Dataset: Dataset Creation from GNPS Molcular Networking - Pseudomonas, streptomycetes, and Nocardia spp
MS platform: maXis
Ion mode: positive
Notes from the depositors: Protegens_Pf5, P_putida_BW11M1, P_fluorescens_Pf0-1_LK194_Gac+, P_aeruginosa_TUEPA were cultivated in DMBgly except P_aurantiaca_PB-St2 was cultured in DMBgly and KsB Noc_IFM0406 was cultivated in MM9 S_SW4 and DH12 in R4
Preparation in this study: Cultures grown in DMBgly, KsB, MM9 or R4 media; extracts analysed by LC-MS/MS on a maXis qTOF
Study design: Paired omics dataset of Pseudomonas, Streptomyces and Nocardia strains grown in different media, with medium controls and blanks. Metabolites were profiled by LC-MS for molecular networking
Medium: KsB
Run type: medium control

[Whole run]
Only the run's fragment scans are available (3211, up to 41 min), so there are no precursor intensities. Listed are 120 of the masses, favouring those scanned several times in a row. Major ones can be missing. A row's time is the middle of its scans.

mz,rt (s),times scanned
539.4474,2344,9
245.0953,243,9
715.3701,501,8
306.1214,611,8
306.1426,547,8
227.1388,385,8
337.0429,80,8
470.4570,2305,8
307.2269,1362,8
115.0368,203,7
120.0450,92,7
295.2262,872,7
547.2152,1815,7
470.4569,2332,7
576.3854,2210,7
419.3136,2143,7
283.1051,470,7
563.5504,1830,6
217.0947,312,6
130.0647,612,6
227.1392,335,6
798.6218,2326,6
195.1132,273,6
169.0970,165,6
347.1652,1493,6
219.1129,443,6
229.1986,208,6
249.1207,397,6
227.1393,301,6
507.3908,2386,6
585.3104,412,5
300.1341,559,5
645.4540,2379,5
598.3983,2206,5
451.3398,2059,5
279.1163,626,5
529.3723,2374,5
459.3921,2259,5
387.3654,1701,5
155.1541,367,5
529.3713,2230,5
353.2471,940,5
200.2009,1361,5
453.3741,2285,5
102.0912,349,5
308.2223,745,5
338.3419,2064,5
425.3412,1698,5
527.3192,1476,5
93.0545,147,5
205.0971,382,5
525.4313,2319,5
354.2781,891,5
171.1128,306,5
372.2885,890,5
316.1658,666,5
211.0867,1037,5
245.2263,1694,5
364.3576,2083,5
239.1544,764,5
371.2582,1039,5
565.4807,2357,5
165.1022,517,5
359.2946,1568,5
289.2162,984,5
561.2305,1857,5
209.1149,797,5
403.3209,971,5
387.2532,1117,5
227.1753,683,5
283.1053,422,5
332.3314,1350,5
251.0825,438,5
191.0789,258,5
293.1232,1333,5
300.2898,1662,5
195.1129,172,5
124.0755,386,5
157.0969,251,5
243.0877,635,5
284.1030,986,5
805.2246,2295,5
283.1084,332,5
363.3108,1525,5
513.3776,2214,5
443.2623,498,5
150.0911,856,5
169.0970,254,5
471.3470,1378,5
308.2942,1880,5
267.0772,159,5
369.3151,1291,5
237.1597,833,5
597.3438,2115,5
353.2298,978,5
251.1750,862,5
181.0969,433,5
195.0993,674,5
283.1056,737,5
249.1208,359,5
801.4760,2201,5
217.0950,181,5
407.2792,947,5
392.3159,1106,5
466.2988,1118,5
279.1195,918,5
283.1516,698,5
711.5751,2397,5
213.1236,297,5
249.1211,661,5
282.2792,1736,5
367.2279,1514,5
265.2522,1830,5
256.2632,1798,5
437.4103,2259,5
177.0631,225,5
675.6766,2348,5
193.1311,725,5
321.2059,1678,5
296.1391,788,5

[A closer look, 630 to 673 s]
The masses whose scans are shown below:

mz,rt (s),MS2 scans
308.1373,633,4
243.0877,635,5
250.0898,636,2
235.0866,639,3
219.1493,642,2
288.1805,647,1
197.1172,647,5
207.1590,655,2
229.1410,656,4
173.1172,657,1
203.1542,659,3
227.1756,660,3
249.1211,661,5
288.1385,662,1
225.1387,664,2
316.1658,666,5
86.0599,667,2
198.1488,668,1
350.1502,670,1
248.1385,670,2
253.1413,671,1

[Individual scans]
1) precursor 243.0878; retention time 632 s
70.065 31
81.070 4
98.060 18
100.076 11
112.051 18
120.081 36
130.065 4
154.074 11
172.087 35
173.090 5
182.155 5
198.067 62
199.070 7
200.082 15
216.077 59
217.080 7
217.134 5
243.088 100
Ion formula C12H11N4O2+; adduct and structure open. Confidence 1.00.
Peaks:
- 243.088 C12H11N4O2+ (precursor)
- 216.077 C11H10N3O2+ (loss of HCN)
- 200.082 C11H10N3O+ (loss of HNCO)
- 198.067 C11H8N3O+ (loss of CH3NO)
- 172.087 C10H10N3+ (loss of C2HNO2)
- 130.065 C9H8N+
- 112.051 C4H6N3O+

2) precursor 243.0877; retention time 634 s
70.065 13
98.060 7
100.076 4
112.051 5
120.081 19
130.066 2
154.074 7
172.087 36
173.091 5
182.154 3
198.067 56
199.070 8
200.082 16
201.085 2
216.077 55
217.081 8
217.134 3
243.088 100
Level 3: C12H10N4O2 | [M+H]+ | lumichrome or isomer | Cc1cc2nc3[nH]c(=O)[nH]c(=O)c3nc2cc1C.
Peaks:
- 243.088 C12H11N4O2+ (precursor)
- 216.077 C11H10N3O2+ (loss of HCN)
- 200.082 C11H10N3O+ (loss of HNCO)
- 198.067 C11H8N3O+ (loss of CH3NO)
- 172.087 C10H10N3+ (loss of C2HNO2)
- 130.066 C9H8N+

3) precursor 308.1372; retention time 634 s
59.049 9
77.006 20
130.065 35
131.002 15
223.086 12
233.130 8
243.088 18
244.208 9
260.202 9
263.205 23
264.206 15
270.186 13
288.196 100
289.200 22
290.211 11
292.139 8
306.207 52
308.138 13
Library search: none. No confident formula. By mass alone: 130.065 C9H8N+, 59.049 C3H7O+. Often a marker: 130.065 (indole methylene); isomers are possible.

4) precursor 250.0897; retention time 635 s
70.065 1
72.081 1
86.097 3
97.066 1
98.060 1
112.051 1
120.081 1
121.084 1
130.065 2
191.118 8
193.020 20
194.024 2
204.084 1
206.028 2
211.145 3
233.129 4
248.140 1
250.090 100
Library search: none. No confident formula. By mass alone: 130.065 C9H8N+, 120.081 C8H10N+, 112.051 C4H6N3O+, 86.097 C5H12N+, 72.081 C4H10N+.

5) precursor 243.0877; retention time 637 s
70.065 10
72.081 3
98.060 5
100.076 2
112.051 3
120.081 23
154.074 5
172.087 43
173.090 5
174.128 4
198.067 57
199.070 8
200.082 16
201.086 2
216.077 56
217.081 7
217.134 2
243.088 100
Tentative: lumichrome (C12H10N4O2, [M+H]+), Cc1cc2nc3[nH]c(=O)[nH]c(=O)c3nc2cc1C, or a close isomer.
Peaks:
- 243.088 C12H11N4O2+ (precursor)
- 216.077 C11H10N3O2+ (loss of HCN)
- 200.082 C11H10N3O+ (loss of HNCO)
- 198.067 C11H8N3O+ (loss of CH3NO)
- 172.087 C10H10N3+ (loss of C2HNO2)

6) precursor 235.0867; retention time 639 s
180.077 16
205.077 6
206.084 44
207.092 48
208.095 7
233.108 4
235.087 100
Likely formula C15H10N2O ([M+H]+, ion C15H11N2O+). Confidence 0.97.
Peaks:
- 235.087 C15H11N2O+ (precursor)
- 207.092 C14H11N2+ (loss of CO)
- 206.084 C14H10N2+•
- 205.077 C14H9N2+ (loss of CH2O)

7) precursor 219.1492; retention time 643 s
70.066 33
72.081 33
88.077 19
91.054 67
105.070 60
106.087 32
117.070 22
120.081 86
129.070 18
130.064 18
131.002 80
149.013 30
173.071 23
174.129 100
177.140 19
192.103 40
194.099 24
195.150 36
Likely formula C13H18N2O ([M+H]+, ion C13H19N2O+). A better scan would help confirm this. Confidence 0.74.
Peaks:
- 177.140 C11H17N2+ (loss of C2H2O)
- 174.129 C12H16N+ (loss of CH3NO)
- 129.070 C10H9+ (loss of C3H10N2O)
- 120.081 C8H10N+ (loss of C5H9NO)
- 117.070 C9H9+
- 105.070 C8H9+
- 91.054 C7H7+
- 72.081 C4H10N+
- 70.066 C4H8N+

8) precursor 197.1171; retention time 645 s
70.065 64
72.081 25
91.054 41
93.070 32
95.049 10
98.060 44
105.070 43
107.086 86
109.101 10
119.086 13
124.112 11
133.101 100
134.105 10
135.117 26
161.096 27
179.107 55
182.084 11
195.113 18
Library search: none. No confident formula. Losses from the precursor: H2O to 179.107, 2 H2O to 161.096, CH2O2 + H2O to 133.101. By mass alone: 135.117 C10H15+, 133.101 C10H13+, 124.112 C8H14N+, 119.086 C9H11+, 109.101 C8H13+, 107.086 C8H11+, 105.070 C8H9+, 93.070 C7H9+, 91.054 C7H7+, 72.081 C4H10N+. Often a marker: 91.054 (benzyl or tropylium); isomers are possible.

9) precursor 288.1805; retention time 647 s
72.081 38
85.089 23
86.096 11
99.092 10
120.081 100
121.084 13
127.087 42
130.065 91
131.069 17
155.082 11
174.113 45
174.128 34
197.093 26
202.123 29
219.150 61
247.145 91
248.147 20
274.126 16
Best ion formula, uncertain: C14H26NO5+. The call may need more than this one scan. Confidence 0.70.
Peaks:
- 202.123 C13H16NO+
- 174.128 C12H16N+
- 174.113 C8H16NO3+

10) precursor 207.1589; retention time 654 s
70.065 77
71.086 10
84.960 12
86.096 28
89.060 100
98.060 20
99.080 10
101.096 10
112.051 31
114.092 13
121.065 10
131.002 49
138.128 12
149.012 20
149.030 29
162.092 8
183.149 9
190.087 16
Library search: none. No confident formula. By mass alone: 138.128 C9H16N+, 101.096 C6H13O+, 89.060 C4H9O2+, 86.096 C5H12N+, 71.086 C5H11+, 70.065 C4H8N+. Often a marker: 89.060 (polyethylene glycol unit), 86.096 (leucine or isoleucine immonium), 70.065 (proline immonium); isomers are possible.

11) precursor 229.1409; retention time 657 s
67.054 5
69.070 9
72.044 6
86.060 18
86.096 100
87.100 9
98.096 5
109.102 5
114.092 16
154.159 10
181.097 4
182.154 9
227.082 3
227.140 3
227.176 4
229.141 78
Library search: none. No confident formula. By mass alone: 98.096 C6H12N+, 86.096 C5H12N+. Often a marker: 86.096 (leucine or isoleucine immonium); isomers are possible.

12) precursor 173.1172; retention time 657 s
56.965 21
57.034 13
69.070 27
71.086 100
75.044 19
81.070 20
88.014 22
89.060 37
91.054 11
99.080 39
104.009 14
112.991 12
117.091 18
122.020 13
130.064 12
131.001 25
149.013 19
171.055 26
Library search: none. No confident formula. By mass alone: 89.060 C4H9O2+, 81.070 C6H9+, 75.044 C3H7O2+, 71.086 C5H11+, 69.070 C5H9+, 57.034 C3H5O+. Often a marker: 89.060 (polyethylene glycol unit); isomers are possible.

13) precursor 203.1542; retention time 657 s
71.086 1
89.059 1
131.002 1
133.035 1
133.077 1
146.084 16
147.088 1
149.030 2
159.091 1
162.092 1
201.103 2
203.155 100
Best ion formula, uncertain: C13H19N2+. Confidence 0.85.
Peaks:
- 203.155 C13H19N2+ (precursor)
- 159.091 C10H11N2+ (loss of C3H8)
- 146.084 C9H10N2+•
- 71.086 C5H11+

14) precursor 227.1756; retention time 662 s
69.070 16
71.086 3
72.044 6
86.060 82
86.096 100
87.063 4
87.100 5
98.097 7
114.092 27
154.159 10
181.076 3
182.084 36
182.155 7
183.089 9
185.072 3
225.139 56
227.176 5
Ion formula C12H23N2O2+; adduct and structure open. Confidence 0.99. Class: Carboxylic acids and derivatives.
Possible structures (probability):
- Leucylleucine, CC(C)CC(N)C(=O)NC(CC(C)C)C(=O)O as [M+H-H2O]+ 0.28
- Cyclo-(Leu-Ile), CCC(C)C1N=C(O)C(CC(C)C)N=C1O as [M+H]+ 0.07
- something else 0.65
Peaks:
- 227.176 C12H23N2O2+ (precursor)
- 182.155 C11H20NO+ (loss of CH3NO)
- 154.159 C10H20N+ (loss of C2H3NO2)
- 114.092 C6H12NO+
- 98.097 C6H12N+
- 86.096 C5H12N+
- 86.060 C4H8NO+
- 72.044 C3H6NO+
- 69.070 C5H9+

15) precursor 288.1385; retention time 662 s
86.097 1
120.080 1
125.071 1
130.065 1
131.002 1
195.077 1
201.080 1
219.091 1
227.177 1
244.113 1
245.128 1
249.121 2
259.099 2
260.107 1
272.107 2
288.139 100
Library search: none. No confident formula. Losses from the precursor: C2H4 to 260.107. By mass alone: 130.065 C9H8N+, 86.097 C5H12N+. Often a marker: 130.065 (indole methylene), 86.097 (leucine or isoleucine immonium); isomers are possible.

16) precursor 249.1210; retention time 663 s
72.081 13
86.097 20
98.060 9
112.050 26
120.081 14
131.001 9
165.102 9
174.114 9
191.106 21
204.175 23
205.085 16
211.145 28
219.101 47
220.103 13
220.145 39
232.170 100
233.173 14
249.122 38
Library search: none. No confident formula. By mass alone: 174.114 C8H16NO3+, 120.081 C8H10N+, 112.050 C4H6N3O+, 98.060 C5H8NO+, 86.097 C5H12N+, 72.081 C4H10N+. Often a marker: 86.097 (leucine or isoleucine immonium); isomers are possible.

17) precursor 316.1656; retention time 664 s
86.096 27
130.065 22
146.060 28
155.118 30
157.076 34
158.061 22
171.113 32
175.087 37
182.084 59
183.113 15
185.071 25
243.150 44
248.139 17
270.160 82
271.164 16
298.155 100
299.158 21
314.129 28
C17H21N3O3, [M+H]+: CC(C)CC1NC(=O)C2CC3(O)c4ccccc4NC3N2C1=O or an isomer (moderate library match).
Peaks:
- 298.155 C17H20N3O2+ (loss of H2O)
- 270.160 C16H20N3O+ (loss of CH2O2)
- 243.150 C15H19N2O+ (loss of C2H3NO2)
- 185.071 C11H9N2O+
- 183.113 C9H15N2O2+
- 175.087 C10H11N2O+
- 171.113 C8H15N2O2+
- 158.061 C10H8NO+
- 157.076 C10H9N2+
- 155.118 C8H15N2O+
- 146.060 C9H8NO+
- 130.065 C9H8N+
- 86.096 C5H12N+

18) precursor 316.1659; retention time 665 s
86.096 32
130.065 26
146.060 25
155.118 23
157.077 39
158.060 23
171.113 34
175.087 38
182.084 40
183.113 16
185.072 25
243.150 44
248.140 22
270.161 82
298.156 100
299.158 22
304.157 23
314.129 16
C17H21N3O3, [M+H]+: CC(C)CC1NC(=O)C2CC3(O)c4ccccc4NC3N2C1=O or an isomer (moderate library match).
Peaks:
- 298.156 C17H20N3O2+ (loss of H2O)
- 270.161 C16H20N3O+ (loss of CH2O2)
- 243.150 C15H19N2O+ (loss of C2H3NO2)
- 185.072 C11H9N2O+
- 183.113 C9H15N2O2+
- 175.087 C10H11N2O+
- 171.113 C8H15N2O2+
- 158.060 C10H8NO+
- 157.077 C10H9N2+
- 155.118 C8H15N2O+
- 146.060 C9H8NO+
- 130.065 C9H8N+
- 86.096 C5H12N+

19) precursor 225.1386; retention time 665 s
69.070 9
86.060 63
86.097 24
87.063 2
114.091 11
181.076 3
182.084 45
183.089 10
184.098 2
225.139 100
Best ion formula, uncertain: C15H17N2+. The call may need more than this one scan.

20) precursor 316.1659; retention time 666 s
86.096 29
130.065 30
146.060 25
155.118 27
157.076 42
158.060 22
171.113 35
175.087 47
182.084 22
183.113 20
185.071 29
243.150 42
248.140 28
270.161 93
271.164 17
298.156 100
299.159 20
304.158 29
C17H21N3O3, [M+H]+: C12Nc3ccccc3C1(O)CC1C(=O)NC(CC(C)C)C(=O)N12 or an isomer (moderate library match).
Peaks:
- 298.156 C17H20N3O2+ (loss of H2O)
- 270.161 C16H20N3O+ (loss of CH2O2)
- 243.150 C15H19N2O+ (loss of C2H3NO2)
- 185.071 C11H9N2O+
- 183.113 C9H15N2O2+
- 175.087 C10H11N2O+
- 171.113 C8H15N2O2+
- 158.060 C10H8NO+
- 157.076 C10H9N2+
- 155.118 C8H15N2O+
- 146.060 C9H8NO+
- 130.065 C9H8N+
- 86.096 C5H12N+

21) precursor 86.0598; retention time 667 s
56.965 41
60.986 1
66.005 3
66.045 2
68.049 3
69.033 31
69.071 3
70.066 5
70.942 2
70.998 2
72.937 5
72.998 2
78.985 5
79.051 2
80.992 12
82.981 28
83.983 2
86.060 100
Ion formula C4H8NO+; adduct and structure open.

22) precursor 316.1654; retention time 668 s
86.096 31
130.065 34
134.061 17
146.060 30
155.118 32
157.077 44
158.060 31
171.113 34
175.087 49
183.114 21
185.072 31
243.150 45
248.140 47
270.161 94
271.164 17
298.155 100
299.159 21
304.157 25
Level 3: C17H21N3O3 | [M+H]+ | CC(C)CC1NC(=O)C2CC3(O)c4ccccc4NC3N2C1=O or isomer.
Peaks:
- 298.155 C17H20N3O2+ (loss of H2O)
- 270.161 C16H20N3O+ (loss of CH2O2)
- 243.150 C15H19N2O+ (loss of C2H3NO2)
- 185.072 C11H9N2O+
- 183.114 C9H15N2O2+
- 175.087 C10H11N2O+
- 171.113 C8H15N2O2+
- 158.060 C10H8NO+
- 157.077 C10H9N2+
- 155.118 C8H15N2O+
- 146.060 C9H8NO+
- 134.061 C8H8NO+
- 130.065 C9H8N+
- 86.096 C5H12N+

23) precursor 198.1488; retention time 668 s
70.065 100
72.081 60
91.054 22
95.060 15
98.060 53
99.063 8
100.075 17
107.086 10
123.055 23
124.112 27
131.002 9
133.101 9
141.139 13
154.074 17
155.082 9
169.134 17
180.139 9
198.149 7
Likely formula C11H19NO2 ([M+H]+, ion C11H20NO2+). Confidence 0.73.
Peaks:
- 198.149 C11H20NO2+ (precursor)
- 180.139 C11H18NO+ (loss of H2O)
- 133.101 C10H13+
- 124.112 C8H14N+ (loss of C3H6O2)
- 107.086 C8H11+ (loss of C3H9NO2)
- 100.075 C5H10NO+ (loss of C6H10O)
- 98.060 C5H8NO+
- 91.054 C7H7+
- 72.081 C4H10N+
- 70.065 C4H8N+

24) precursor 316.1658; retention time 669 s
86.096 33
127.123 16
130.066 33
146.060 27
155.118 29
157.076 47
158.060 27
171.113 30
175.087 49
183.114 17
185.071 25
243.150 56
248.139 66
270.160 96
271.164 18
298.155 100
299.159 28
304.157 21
C17H21N3O3, [M+H]+: C(C(C)C)C1NC(=O)C2CC3(O)c4ccccc4NC3N2C1=O or an isomer (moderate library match).
Peaks:
- 298.155 C17H20N3O2+ (loss of H2O)
- 270.160 C16H20N3O+ (loss of CH2O2)
- 243.150 C15H19N2O+ (loss of C2H3NO2)
- 185.071 C11H9N2O+
- 183.114 C9H15N2O2+
- 175.087 C10H11N2O+
- 171.113 C8H15N2O2+
- 158.060 C10H8NO+
- 157.076 C10H9N2+
- 155.118 C8H15N2O+
- 146.060 C9H8NO+
- 130.066 C9H8N+
- 127.123 C7H15N2+
- 86.096 C5H12N+

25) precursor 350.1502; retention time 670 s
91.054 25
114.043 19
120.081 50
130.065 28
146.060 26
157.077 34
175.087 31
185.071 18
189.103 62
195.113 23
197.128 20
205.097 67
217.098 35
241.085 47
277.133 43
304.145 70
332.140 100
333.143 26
Likely formula C20H19N3O3 ([M+H]+, ion C20H20N3O3+). Confidence 0.76.
Possible structures for C20H19N3O3 [M+H]+ (probability):
- O=C1NC(Cc2ccccc2)C(=O)N2C1CC1(O)c3ccccc3NC21 0.44
- something else 0.56
Peaks:
- 332.140 C20H18N3O2+ (loss of H2O)
- 304.145 C19H18N3O+ (loss of CH2O2)
- 277.133 C18H17N2O+ (loss of C2H3NO2)
- 241.085 C13H11N3O2+•
- 217.098 C12H13N2O2+
- 205.097 C11H13N2O2+
- 195.113 C10H15N2O2+
- 189.103 C11H13N2O+
- 185.071 C11H9N2O+
- 175.087 C10H11N2O+
- 157.077 C10H9N2+
- 146.060 C9H8NO+
- 130.065 C9H8N+
- 120.081 C8H10N+
- 91.054 C7H7+

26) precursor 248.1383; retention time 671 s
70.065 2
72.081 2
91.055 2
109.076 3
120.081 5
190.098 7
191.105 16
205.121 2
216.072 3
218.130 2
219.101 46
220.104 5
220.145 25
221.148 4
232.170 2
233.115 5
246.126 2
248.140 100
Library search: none. Tentative formulas, best first: C13H18N3O2+ 0.16. Losses from the precursor: CO to 220.145. By mass alone: 120.081 C8H10N+, 109.076 C6H9N2+.

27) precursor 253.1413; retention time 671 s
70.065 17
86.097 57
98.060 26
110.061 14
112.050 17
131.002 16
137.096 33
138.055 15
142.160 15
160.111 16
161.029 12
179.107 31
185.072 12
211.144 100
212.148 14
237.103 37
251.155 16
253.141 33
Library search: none. No confident formula. By mass alone: 112.050 C4H6N3O+, 86.097 C5H12N+, 70.065 C4H8N+. Often a marker: 86.097 (leucine or isoleucine immonium), 70.065 (proline immonium); isomers are possible.

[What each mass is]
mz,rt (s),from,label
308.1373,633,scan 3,unlabelled
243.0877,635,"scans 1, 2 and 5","tentatively lumichrome or an isomer, C12H10N4O2 [M+H]+"
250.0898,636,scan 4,unlabelled
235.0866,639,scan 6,probably C15H10N2O [M+H]+
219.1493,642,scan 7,probably C13H18N2O [M+H]+
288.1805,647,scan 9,tentatively C14H26NO5+
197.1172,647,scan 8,unlabelled
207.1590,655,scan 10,unlabelled
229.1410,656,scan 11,unlabelled
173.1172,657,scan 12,unlabelled
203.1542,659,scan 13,tentatively C13H19N2+
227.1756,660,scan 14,C12H23N2O2+
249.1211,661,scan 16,unlabelled
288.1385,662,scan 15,unlabelled
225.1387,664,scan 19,tentatively C15H17N2+
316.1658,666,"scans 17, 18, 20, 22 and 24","tentatively CC(C)CC1NC(=O)C2CC3(O)c4ccccc4NC3N2C1=O or an isomer, C17H21N3O3 [M+H]+"
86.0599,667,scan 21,probably C4H8NO+
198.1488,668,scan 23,probably C11H19NO2 [M+H]+
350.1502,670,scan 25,probably C20H19N3O3 [M+H]+
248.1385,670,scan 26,unlabelled
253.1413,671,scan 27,unlabelled